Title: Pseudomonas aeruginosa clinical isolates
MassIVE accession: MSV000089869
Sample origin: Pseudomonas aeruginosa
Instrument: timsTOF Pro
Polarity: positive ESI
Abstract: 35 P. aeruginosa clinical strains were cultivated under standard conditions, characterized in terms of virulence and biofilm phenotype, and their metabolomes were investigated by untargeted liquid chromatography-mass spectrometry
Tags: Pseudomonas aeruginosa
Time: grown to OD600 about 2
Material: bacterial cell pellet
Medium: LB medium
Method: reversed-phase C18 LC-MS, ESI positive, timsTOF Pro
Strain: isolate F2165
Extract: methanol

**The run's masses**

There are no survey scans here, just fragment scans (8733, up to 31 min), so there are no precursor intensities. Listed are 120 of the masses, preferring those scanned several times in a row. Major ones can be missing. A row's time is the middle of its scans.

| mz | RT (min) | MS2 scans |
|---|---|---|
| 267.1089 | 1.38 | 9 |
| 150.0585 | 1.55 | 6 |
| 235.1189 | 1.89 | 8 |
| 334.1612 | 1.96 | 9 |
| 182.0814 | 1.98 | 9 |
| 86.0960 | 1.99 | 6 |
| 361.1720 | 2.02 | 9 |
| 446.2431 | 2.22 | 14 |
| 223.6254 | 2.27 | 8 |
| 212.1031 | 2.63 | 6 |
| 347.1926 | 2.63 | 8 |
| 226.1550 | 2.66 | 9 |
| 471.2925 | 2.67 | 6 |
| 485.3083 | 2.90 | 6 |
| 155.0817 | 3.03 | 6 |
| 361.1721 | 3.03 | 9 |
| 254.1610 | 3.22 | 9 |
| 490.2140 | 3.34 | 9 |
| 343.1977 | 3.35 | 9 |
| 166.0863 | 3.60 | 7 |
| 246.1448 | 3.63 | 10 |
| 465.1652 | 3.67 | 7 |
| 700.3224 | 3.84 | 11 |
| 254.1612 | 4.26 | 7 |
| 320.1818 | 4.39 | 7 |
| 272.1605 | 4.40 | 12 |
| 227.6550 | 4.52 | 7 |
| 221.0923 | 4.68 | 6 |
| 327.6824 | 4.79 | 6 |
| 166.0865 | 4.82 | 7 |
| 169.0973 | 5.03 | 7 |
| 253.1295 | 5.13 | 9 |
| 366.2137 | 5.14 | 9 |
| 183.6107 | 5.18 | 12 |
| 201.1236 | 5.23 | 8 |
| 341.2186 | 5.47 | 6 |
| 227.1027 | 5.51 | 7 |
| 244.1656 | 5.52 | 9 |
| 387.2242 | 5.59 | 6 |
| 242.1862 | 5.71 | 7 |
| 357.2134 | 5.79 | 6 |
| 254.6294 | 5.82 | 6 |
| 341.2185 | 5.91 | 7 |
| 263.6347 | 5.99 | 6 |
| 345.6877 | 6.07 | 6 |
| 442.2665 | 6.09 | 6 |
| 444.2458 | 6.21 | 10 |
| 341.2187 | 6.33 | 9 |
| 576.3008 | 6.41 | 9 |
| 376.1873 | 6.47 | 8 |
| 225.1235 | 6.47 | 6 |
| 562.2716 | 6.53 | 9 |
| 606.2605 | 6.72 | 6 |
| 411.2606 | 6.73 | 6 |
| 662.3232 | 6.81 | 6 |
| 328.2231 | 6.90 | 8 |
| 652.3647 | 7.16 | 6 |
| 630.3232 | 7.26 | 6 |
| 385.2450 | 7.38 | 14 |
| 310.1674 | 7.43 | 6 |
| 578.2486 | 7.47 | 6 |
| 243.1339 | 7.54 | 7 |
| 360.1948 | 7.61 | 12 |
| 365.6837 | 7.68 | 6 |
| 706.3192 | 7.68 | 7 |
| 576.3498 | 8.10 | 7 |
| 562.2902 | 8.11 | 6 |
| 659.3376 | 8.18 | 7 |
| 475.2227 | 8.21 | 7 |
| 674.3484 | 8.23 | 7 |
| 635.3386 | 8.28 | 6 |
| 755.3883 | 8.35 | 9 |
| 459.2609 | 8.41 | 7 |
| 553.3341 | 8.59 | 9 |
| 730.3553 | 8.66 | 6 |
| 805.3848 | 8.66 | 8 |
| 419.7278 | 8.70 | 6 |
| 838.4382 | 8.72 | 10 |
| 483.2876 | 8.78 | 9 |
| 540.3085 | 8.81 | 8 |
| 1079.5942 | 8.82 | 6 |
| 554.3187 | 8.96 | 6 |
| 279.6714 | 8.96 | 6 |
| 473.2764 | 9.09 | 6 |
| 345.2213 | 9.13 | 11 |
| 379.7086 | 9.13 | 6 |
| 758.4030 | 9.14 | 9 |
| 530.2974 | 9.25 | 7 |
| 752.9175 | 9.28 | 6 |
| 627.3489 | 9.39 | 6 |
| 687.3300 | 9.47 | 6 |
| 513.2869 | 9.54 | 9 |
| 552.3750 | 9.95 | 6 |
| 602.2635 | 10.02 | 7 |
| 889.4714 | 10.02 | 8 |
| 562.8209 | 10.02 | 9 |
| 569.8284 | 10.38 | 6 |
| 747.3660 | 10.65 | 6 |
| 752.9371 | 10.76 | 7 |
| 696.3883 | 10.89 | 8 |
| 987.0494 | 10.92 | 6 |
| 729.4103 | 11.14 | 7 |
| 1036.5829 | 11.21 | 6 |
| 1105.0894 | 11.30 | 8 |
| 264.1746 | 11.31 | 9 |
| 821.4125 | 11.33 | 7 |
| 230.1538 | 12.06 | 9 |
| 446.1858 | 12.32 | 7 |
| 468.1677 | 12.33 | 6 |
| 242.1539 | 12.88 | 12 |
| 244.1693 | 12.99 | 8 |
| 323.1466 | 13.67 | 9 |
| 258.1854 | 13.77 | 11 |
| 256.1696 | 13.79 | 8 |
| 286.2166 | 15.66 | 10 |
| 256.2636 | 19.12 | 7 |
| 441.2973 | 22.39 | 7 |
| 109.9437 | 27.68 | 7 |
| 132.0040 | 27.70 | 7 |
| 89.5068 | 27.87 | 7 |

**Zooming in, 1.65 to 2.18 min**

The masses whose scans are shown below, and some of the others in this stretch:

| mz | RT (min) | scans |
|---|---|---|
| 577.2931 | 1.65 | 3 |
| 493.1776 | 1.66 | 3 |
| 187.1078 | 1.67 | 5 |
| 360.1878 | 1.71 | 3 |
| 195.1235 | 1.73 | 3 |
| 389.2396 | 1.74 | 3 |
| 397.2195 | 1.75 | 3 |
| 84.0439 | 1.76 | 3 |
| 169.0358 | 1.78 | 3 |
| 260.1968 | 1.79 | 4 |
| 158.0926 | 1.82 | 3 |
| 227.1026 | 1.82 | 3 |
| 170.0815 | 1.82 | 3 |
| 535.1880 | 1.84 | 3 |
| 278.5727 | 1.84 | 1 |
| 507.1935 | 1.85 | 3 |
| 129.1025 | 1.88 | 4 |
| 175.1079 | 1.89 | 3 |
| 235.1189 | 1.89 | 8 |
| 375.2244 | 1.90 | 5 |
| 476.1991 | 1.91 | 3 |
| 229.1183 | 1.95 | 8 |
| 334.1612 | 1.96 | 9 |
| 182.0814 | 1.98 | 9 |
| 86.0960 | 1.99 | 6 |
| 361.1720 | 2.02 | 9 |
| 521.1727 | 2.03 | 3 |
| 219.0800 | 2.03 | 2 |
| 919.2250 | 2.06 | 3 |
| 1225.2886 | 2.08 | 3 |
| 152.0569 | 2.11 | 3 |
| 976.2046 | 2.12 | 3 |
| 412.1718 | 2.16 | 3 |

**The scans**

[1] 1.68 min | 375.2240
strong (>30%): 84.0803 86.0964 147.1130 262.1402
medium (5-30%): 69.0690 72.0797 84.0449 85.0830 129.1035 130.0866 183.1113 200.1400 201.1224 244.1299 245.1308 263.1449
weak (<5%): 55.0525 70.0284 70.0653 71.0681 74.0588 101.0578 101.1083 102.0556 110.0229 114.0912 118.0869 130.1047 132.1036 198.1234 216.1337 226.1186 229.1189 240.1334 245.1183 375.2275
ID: Likely formula C16H30N4O6 ([M+H]+, ion C16H31N4O6+). Confidence 0.97.
Ranked candidates for C16H30N4O6 [M+H]+:
isoleucylaspartyllysine, CCC(C)C(N)C(=O)NC(CC(=O)O)C(=O)NC(CCCCN)C(=O)O, p=24%
leucylaspartyllysine, CC(C)CC(N)C(=O)NC(CC(=O)O)C(=O)NC(CCCCN)C(=O)O, p=7%
none of these, p=69%
Peak formulas, by exact mass:
69.0690: C5H9+
84.0449: C4H6NO+
84.0803: C5H10N+
86.0964: C5H12N+
102.0556: C4H8NO2+
110.0229: C5H4NO2+
130.0866: C6H12NO2+
147.1130: C6H15N2O2+
198.1234: C9H16N3O2+
200.1400: C9H18N3O2+
229.1189: C10H17N2O4+
244.1299: C10H18N3O4+
262.1402: C10H20N3O5+
375.2275: C16H31N4O6+ precursor

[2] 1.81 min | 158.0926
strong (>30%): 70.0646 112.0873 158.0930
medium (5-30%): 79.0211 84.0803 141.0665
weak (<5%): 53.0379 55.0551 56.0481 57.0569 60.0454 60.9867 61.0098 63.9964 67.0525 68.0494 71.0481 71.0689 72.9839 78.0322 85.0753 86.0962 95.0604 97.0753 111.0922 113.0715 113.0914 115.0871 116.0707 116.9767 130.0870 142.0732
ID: Likely formula C6H11N3O2 ([M+H]+, ion C6H12N3O2+). Confidence 0.96. Class: Carboxylic acids and derivatives.
Ranked candidates for C6H11N3O2 [M+H]+:
2-amino-5-(cyanoamino)pentanoic acid, N#CNCCCC(N)C(=O)O, p=30%
NC1=NCCCC(C(=O)O)N1, p=23%
2-amino-2-(propyliminomethylimino)acetic acid, CCCN=CN=C(N)C(=O)O, p=4%
none of these, p=43%
Peak formulas, by exact mass:
68.0494: C4H6N+ loss of C2H6N2O2
70.0646: C4H8N+ loss of C2H4N2O2
84.0803: C5H10N+ loss of CH2N2O2
86.0962: C5H12N+ loss of CN2O2
95.0604: C5H7N2+ loss of CH5NO2
112.0873: C5H10N3+ loss of CH2O2
113.0715: C5H9N2O+ loss of CH3NO
115.0871: C5H11N2O+ loss of HNCO
141.0665: C6H9N2O2+ loss of NH3
158.0930: C6H12N3O2+ precursor

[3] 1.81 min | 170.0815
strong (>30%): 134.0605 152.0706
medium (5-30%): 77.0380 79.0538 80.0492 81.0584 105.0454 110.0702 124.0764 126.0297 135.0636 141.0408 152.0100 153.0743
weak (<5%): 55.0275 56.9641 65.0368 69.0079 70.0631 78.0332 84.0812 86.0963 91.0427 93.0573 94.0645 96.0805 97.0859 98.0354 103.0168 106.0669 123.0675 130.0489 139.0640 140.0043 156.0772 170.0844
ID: Likely formula C8H11NO3 ([M+H]+, ion C8H12NO3+). Confidence 0.99.
Ranked candidates for C8H11NO3 [M+H]+:
pyridoxine, Cc1ncc(CO)c(CO)c1O, p=49%
5,6-bis(hydroxymethyl)-2-methylpyridin-3-ol, Cc1nc(CO)c(CO)cc1O, p=8%
2,5-bis(hydroxymethyl)-4-methylpyridin-3-ol, Cc1c(CO)cnc(CO)c1O, p=4%
3,5-bis(hydroxymethyl)-6-methyl-1H-pyridin-2-one, Cc1[nH]c(=O)c(CO)cc1CO, p=4%
[4,5-bis(hydroxymethyl)-3-pyridinyl]methanol, OCc1cncc(CO)c1CO, p=4%
none of these, p=31%
Peak formulas, by exact mass:
77.0380: C6H5+ loss of C2H7NO3
79.0538: C6H7+ loss of C2H5NO3
80.0492: C5H6N+ loss of C3H6O3
124.0764: C7H10NO+ loss of CH2O2
134.0605: C8H8NO+ loss of 2 H2O
152.0706: C8H10NO2+ loss of H2O

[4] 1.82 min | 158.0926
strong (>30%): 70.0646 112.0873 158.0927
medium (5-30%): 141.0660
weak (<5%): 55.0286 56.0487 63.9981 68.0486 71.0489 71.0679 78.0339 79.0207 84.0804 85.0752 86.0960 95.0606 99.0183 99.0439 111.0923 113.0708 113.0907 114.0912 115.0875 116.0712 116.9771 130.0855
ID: Likely formula C6H11N3O2 ([M+H]+, ion C6H12N3O2+). Confidence 0.97. Class: Carboxylic acids and derivatives.
Ranked candidates for C6H11N3O2 [M+H]+:
2-amino-5-(cyanoamino)pentanoic acid, N#CNCCCC(N)C(=O)O, p=30%
NC1=NCCCC(C(=O)O)N1, p=23%
2-amino-2-(propyliminomethylimino)acetic acid, CCCN=CN=C(N)C(=O)O, p=4%
none of these, p=43%
Peak formulas, by exact mass:
70.0646: C4H8N+ loss of C2H4N2O2
84.0804: C5H10N+ loss of CH2N2O2
85.0752: C4H9N2+ loss of C2H3NO2
112.0873: C5H10N3+ loss of CH2O2
141.0660: C6H9N2O2+ loss of NH3
158.0927: C6H12N3O2+ precursor

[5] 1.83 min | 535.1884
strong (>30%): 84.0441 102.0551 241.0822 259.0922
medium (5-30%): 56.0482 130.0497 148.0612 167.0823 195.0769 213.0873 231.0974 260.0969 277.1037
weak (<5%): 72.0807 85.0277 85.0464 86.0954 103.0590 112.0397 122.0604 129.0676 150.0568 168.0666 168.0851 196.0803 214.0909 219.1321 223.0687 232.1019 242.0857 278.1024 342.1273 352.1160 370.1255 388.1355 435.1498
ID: Likely formula C20H30N4O13 ([M+H]+, ion C20H31N4O13+). Confidence 1.00.
Ranked candidates for C20H30N4O13 [M+H]+:
NC(CCC(=O)O)C(=O)NC(CCC(=O)O)C(=O)NC(CCC(=O)O)C(=O)NC(CCC(=O)O)C(=O)O (in silico), p=12%
NC(CCC(=O)NC(CCC(=O)O)C(=O)NC(CCC(=O)NC(CCC(=O)O)C(=O)O)C(=O)O)C(=O)O, p=6%
NC(CCC(=O)O)C(=O)NC(CCC(=O)NC(CCC(=O)NC(CCC(=O)O)C(=O)O)C(=O)O)C(=O)O, p=3%
none of these, p=79%
Peak formulas, by exact mass:
84.0441: C4H6NO+
85.0277: C4H5O2+
102.0551: C4H8NO2+
122.0604: C7H8NO+
130.0497: C5H8NO3+
148.0612: C5H10NO4+
167.0823: C8H11N2O2+
168.0666: C8H10NO3+
195.0769: C9H11N2O3+
213.0873: C9H13N2O4+
231.0974: C9H15N2O5+
241.0822: C10H13N2O5+
259.0922: C10H15N2O6+
277.1037: C10H17N2O7+

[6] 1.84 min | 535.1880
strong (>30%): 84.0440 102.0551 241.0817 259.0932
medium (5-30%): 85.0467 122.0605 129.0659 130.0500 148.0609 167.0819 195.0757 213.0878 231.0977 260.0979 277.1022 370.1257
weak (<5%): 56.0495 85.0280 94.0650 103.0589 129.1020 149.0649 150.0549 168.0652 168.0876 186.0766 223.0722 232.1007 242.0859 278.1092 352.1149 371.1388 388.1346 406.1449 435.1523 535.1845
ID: Likely formula C20H30N4O13 ([M+H]+, ion C20H31N4O13+). Confidence 1.00.
Ranked candidates for C20H30N4O13 [M+H]+:
NC(CCC(=O)O)C(=O)NC(CCC(=O)O)C(=O)NC(CCC(=O)O)C(=O)NC(CCC(=O)O)C(=O)O (in silico), p=12%
NC(CCC(=O)NC(CCC(=O)O)C(=O)NC(CCC(=O)NC(CCC(=O)O)C(=O)O)C(=O)O)C(=O)O, p=6%
NC(CCC(=O)O)C(=O)NC(CCC(=O)NC(CCC(=O)NC(CCC(=O)O)C(=O)O)C(=O)O)C(=O)O, p=3%
none of these, p=79%
Peak formulas, by exact mass:
84.0440: C4H6NO+
102.0551: C4H8NO2+
122.0605: C7H8NO+
129.0659: C5H9N2O2+
130.0500: C5H8NO3+
148.0609: C5H10NO4+
167.0819: C8H11N2O2+
168.0652: C8H10NO3+
195.0757: C9H11N2O3+
213.0878: C9H13N2O4+
231.0977: C9H15N2O5+
241.0817: C10H13N2O5+
259.0932: C10H15N2O6+
277.1022: C10H17N2O7+
370.1257: C15H20N3O8+
535.1845: C20H31N4O13+ precursor

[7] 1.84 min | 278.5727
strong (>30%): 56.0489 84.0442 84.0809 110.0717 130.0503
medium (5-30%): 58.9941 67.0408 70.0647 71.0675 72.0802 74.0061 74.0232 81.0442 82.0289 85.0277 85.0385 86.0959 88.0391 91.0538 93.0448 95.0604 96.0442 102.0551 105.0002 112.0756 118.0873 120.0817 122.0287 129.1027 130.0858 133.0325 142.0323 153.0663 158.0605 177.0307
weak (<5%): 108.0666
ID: Fragments with one fitting formula: 74.0232 C2H4NO2+, 72.0802 C4H10N+, 70.0647 C4H8N+, 56.0489 C3H6N+.

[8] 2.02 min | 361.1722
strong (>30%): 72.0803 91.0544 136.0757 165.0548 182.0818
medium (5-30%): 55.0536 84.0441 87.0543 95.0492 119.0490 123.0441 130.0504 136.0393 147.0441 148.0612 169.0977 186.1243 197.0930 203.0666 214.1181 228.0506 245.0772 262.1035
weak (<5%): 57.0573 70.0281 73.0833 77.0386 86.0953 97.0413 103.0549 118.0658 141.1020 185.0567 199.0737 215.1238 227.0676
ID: Tentatively Val-Asn-Glu, CC(C)C(N)C(=O)NC(CC(N)=O)C(=O)NC(CCC(=O)O)C(=O)O or a related isomer (C14H24N4O7, [M+H]+). Confidence 0.52.
Ranked candidates for C14H24N4O7 [M+H]+:
Val-Asn-Glu, CC(C)C(N)C(=O)NC(CC(N)=O)C(=O)NC(CCC(=O)O)C(=O)O, p=42%
none of these, p=58%
Peak formulas, by exact mass:
55.0536: C4H7+
72.0803: C4H10N+
84.0441: C4H6NO+
91.0544: C7H7+
95.0492: C6H7O+
118.0658: C8H8N+
119.0490: C8H7O+
123.0441: C7H7O2+
130.0504: C5H8NO3+
136.0393: C7H6NO2+
136.0757: C8H10NO+
147.0441: C9H7O2+
148.0612: C5H10NO4+
165.0548: C9H9O3+
169.0977: C8H13N2O2+
182.0818: C9H12NO3+
185.0567: C7H9N2O4+
186.1243: C8H16N3O2+
197.0930: C9H13N2O3+
203.0666: C7H11N2O5+
214.1181: C9H16N3O3+
228.0506: C9H10NO6+
245.0772: C9H13N2O6+
262.1035: C9H16N3O6+ loss of C5H9NO

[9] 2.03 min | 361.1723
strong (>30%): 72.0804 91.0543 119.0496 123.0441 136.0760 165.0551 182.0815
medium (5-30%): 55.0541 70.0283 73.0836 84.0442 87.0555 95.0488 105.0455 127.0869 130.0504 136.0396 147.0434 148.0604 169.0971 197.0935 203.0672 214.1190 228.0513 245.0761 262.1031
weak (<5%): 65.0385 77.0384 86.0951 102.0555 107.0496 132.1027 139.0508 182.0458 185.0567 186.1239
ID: Tentatively Val-Asn-Glu, CC(C)C(N)C(=O)NC(CC(N)=O)C(=O)NC(CCC(=O)O)C(=O)O or a related isomer (C14H24N4O7, [M+H]+). Confidence 0.52.
Ranked candidates for C14H24N4O7 [M+H]+:
Val-Asn-Glu, CC(C)C(N)C(=O)NC(CC(N)=O)C(=O)NC(CCC(=O)O)C(=O)O, p=42%
none of these, p=58%
Peak formulas, by exact mass:
55.0541: C4H7+
70.0283: C3H4NO+
72.0804: C4H10N+
77.0384: C6H5+
84.0442: C4H6NO+
87.0555: C3H7N2O+
91.0543: C7H7+
95.0488: C6H7O+
105.0455: C6H5N2+
119.0496: C8H7O+
123.0441: C7H7O2+
127.0869: C6H11N2O+
130.0504: C5H8NO3+
136.0396: C7H6NO2+
136.0760: C8H10NO+
139.0508: C6H7N2O2+
147.0434: C9H7O2+
148.0604: C5H10NO4+
165.0551: C9H9O3+
169.0971: C8H13N2O2+
182.0815: C9H12NO3+
185.0567: C7H9N2O4+
186.1239: C8H16N3O2+
203.0672: C7H11N2O5+
214.1190: C9H16N3O3+
228.0513: C9H10NO6+
245.0761: C9H13N2O6+
262.1031: C9H16N3O6+ loss of C5H9NO

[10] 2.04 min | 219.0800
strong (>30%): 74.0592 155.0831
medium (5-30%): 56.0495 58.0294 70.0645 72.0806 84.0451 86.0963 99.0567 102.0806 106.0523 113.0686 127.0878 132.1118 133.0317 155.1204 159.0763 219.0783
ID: Likely formula C8H14N2O3S ([M+H]+, ion C8H15N2O3S+). Confidence 0.92. Class: Carboxylic acids and derivatives. This scan alone may not settle the call.
Peak formulas, by exact mass:
56.0495: C3H6N+
58.0294: C2H4NO+
70.0645: C4H8N+
72.0806: C4H10N+
74.0592: C3H8NO+
84.0451: C4H6NO+
86.0963: C5H12N+
133.0317: C5H9O2S+ loss of C3H6N2O
159.0763: C6H11N2O3+ loss of C2H4S
219.0783: C8H15N2O3S+ precursor

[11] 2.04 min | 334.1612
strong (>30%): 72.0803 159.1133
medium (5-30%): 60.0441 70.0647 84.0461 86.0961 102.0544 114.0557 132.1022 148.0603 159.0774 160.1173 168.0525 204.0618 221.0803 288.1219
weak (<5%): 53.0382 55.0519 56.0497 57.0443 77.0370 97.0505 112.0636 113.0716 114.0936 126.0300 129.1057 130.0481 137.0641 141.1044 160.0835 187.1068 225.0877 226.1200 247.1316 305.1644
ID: Tentatively Ser-Val-Glu, CC(C)C(NC(=O)C(N)CO)C(=O)NC(CCC(=O)O)C(=O)O or a related isomer (C13H23N3O7, [M+H]+). Confidence 0.51. Class: Polypeptides.
Ranked candidates for C13H23N3O7 [M+H]+:
Ser-Val-Glu, CC(C)C(NC(=O)C(N)CO)C(=O)NC(CCC(=O)O)C(=O)O, p=35%
none of these, p=65%
Peak formulas, by exact mass:
53.0382: C4H5+
57.0443: C2H5N2+
60.0441: C2H6NO+
70.0647: C4H8N+
72.0803: C4H10N+
86.0961: C5H12N+
102.0544: C4H8NO2+
113.0716: C5H9N2O+
114.0557: C5H8NO2+
126.0300: C4H4N3O2+
132.1022: C6H14NO2+
148.0603: C5H10NO4+
159.0774: C6H11N2O3+
159.1133: C7H15N2O2+
168.0525: C7H8N2O3+•
204.0618: C6H10N3O5+
221.0803: C12H13O4+
225.0877: C10H13N2O4+

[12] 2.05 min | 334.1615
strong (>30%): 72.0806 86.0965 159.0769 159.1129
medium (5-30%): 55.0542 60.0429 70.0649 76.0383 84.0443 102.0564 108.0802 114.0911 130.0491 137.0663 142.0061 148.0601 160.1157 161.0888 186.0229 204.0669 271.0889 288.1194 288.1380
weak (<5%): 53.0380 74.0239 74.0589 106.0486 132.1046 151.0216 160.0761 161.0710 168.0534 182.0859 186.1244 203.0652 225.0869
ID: Tentatively Ser-Val-Glu, CC(C)C(NC(=O)C(N)CO)C(=O)NC(CCC(=O)O)C(=O)O or a related isomer (C13H23N3O7, [M+H]+). Confidence 0.51. Class: Polypeptides.
Ranked candidates for C13H23N3O7 [M+H]+:
Ser-Val-Glu, CC(C)C(NC(=O)C(N)CO)C(=O)NC(CCC(=O)O)C(=O)O, p=35%
none of these, p=65%
Peak formulas, by exact mass:
53.0380: C4H5+
55.0542: C4H7+
70.0649: C4H8N+
72.0806: C4H10N+
84.0443: C4H6NO+
86.0965: C5H12N+
108.0802: C7H10N+
114.0911: C6H12NO+
130.0491: C5H8NO3+
148.0601: C5H10NO4+
159.0769: C6H11N2O3+
159.1129: C7H15N2O2+
160.0761: C10H10NO+
186.1244: C8H16N3O2+
225.0869: C10H13N2O4+
288.1194: C11H18N3O6+ loss of C2H6O

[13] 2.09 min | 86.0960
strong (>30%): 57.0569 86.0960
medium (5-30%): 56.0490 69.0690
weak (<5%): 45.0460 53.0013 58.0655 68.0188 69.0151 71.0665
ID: Likely formula C5H11N ([M+H]+, ion C5H12N+). This scan alone may not settle the call. Confidence 0.85.
Ranked candidates for C5H11N [M+H]+:
pentan-2-imine, CCCC(C)=N, p=9%
2-methylbutan-1-imine, CCC(C)C=N, p=6%
none of these, p=85%
Peak formulas, by exact mass:
56.0490: C3H6N+ loss of C2H6
58.0655: C3H8N+ loss of C2H4
69.0690: C5H9+ loss of NH3
86.0960: C5H12N+ precursor

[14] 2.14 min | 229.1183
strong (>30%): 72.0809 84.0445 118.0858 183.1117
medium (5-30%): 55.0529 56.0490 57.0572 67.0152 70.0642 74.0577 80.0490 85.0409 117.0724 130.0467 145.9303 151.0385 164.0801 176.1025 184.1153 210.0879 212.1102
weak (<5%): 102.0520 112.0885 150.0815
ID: Tentatively Pyroglutamylvaline, CC(C)C(NC(=O)C1CCC(=O)N1)C(=O)O or a related isomer (C10H16N2O4, [M+H]+). Confidence 0.56. Class: Carboxylic acids and derivatives.
Peak formulas, by exact mass:
56.0490: C3H6N+
72.0809: C4H10N+
80.0490: C5H6N+
84.0445: C4H6NO+
118.0858: C5H12NO2+
151.0385: C8H7O3+

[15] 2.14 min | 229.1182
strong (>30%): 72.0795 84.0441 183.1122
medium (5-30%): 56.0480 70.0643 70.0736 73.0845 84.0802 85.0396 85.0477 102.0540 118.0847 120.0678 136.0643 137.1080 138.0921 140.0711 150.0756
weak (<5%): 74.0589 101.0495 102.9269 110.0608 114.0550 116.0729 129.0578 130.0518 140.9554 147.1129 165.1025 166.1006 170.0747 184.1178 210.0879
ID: Tentatively Pyroglutamylvaline, CC(C)C(NC(=O)C1CCC(=O)N1)C(=O)O or a related isomer (C10H16N2O4, [M+H]+). Confidence 0.58. Class: Carboxylic acids and derivatives.
Ranked candidates for C10H16N2O4 [M+H]+:
Pyroglutamylvaline, CC(C)C(NC(=O)C1CCC(=O)N1)C(=O)O, p=43%
none of these, p=57%
Peak formulas, by exact mass:
70.0643: C4H8N+
84.0441: C4H6NO+
84.0802: C5H10N+
85.0396: C3H5N2O+
114.0550: C5H8NO2+
120.0678: C7H8N2+•
137.1080: C8H13N2+ loss of C2H4O4
138.0921: C8H12NO+ loss of C2H5NO3
140.0711: C7H10NO2+ loss of C3H7NO2
150.0756: C5H12NO4+ loss of C5H5N
183.1122: C9H15N2O2+ loss of CH2O2

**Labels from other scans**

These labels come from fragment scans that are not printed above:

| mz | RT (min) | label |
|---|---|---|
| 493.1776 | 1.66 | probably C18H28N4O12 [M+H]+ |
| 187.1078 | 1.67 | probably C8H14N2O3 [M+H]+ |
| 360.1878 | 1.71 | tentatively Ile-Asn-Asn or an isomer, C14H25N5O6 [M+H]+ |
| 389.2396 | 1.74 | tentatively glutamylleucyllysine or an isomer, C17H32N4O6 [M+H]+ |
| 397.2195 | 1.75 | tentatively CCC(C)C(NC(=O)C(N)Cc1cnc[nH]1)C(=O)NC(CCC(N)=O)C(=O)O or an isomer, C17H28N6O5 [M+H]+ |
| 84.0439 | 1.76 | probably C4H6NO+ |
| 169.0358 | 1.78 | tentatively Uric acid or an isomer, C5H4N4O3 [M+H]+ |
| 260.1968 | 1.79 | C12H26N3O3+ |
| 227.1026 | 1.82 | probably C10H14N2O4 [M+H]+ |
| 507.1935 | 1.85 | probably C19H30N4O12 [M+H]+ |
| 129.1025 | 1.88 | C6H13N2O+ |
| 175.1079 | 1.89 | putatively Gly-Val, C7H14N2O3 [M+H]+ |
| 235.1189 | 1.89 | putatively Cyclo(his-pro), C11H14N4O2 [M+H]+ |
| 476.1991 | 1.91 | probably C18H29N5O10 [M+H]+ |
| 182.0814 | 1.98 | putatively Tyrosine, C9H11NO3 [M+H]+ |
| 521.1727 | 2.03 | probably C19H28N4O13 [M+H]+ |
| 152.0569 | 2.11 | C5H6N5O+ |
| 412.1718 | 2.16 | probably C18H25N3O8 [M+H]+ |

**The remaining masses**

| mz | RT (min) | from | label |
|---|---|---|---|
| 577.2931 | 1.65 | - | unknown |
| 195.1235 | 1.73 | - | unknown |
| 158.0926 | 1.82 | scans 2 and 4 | probably C6H11N3O2 [M+H]+ |
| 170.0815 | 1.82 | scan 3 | probably C8H11NO3 [M+H]+ |
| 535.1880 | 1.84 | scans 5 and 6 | probably C20H30N4O13 [M+H]+ |
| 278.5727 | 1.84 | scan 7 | unknown |
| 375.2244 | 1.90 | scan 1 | probably C16H30N4O6 [M+H]+ |
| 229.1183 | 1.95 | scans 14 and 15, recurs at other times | tentatively Pyroglutamylvaline or an isomer, C10H16N2O4 [M+H]+ (perhaps background, or a peak's tail) |
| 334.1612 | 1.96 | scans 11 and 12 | tentatively Ser-Val-Glu or an isomer, C13H23N3O7 [M+H]+ |
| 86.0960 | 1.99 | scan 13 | probably C5H11N [M+H]+ |
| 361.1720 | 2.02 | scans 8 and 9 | tentatively Val-Asn-Glu or an isomer, C14H24N4O7 [M+H]+ |
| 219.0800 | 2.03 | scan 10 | probably C8H14N2O3S [M+H]+ |
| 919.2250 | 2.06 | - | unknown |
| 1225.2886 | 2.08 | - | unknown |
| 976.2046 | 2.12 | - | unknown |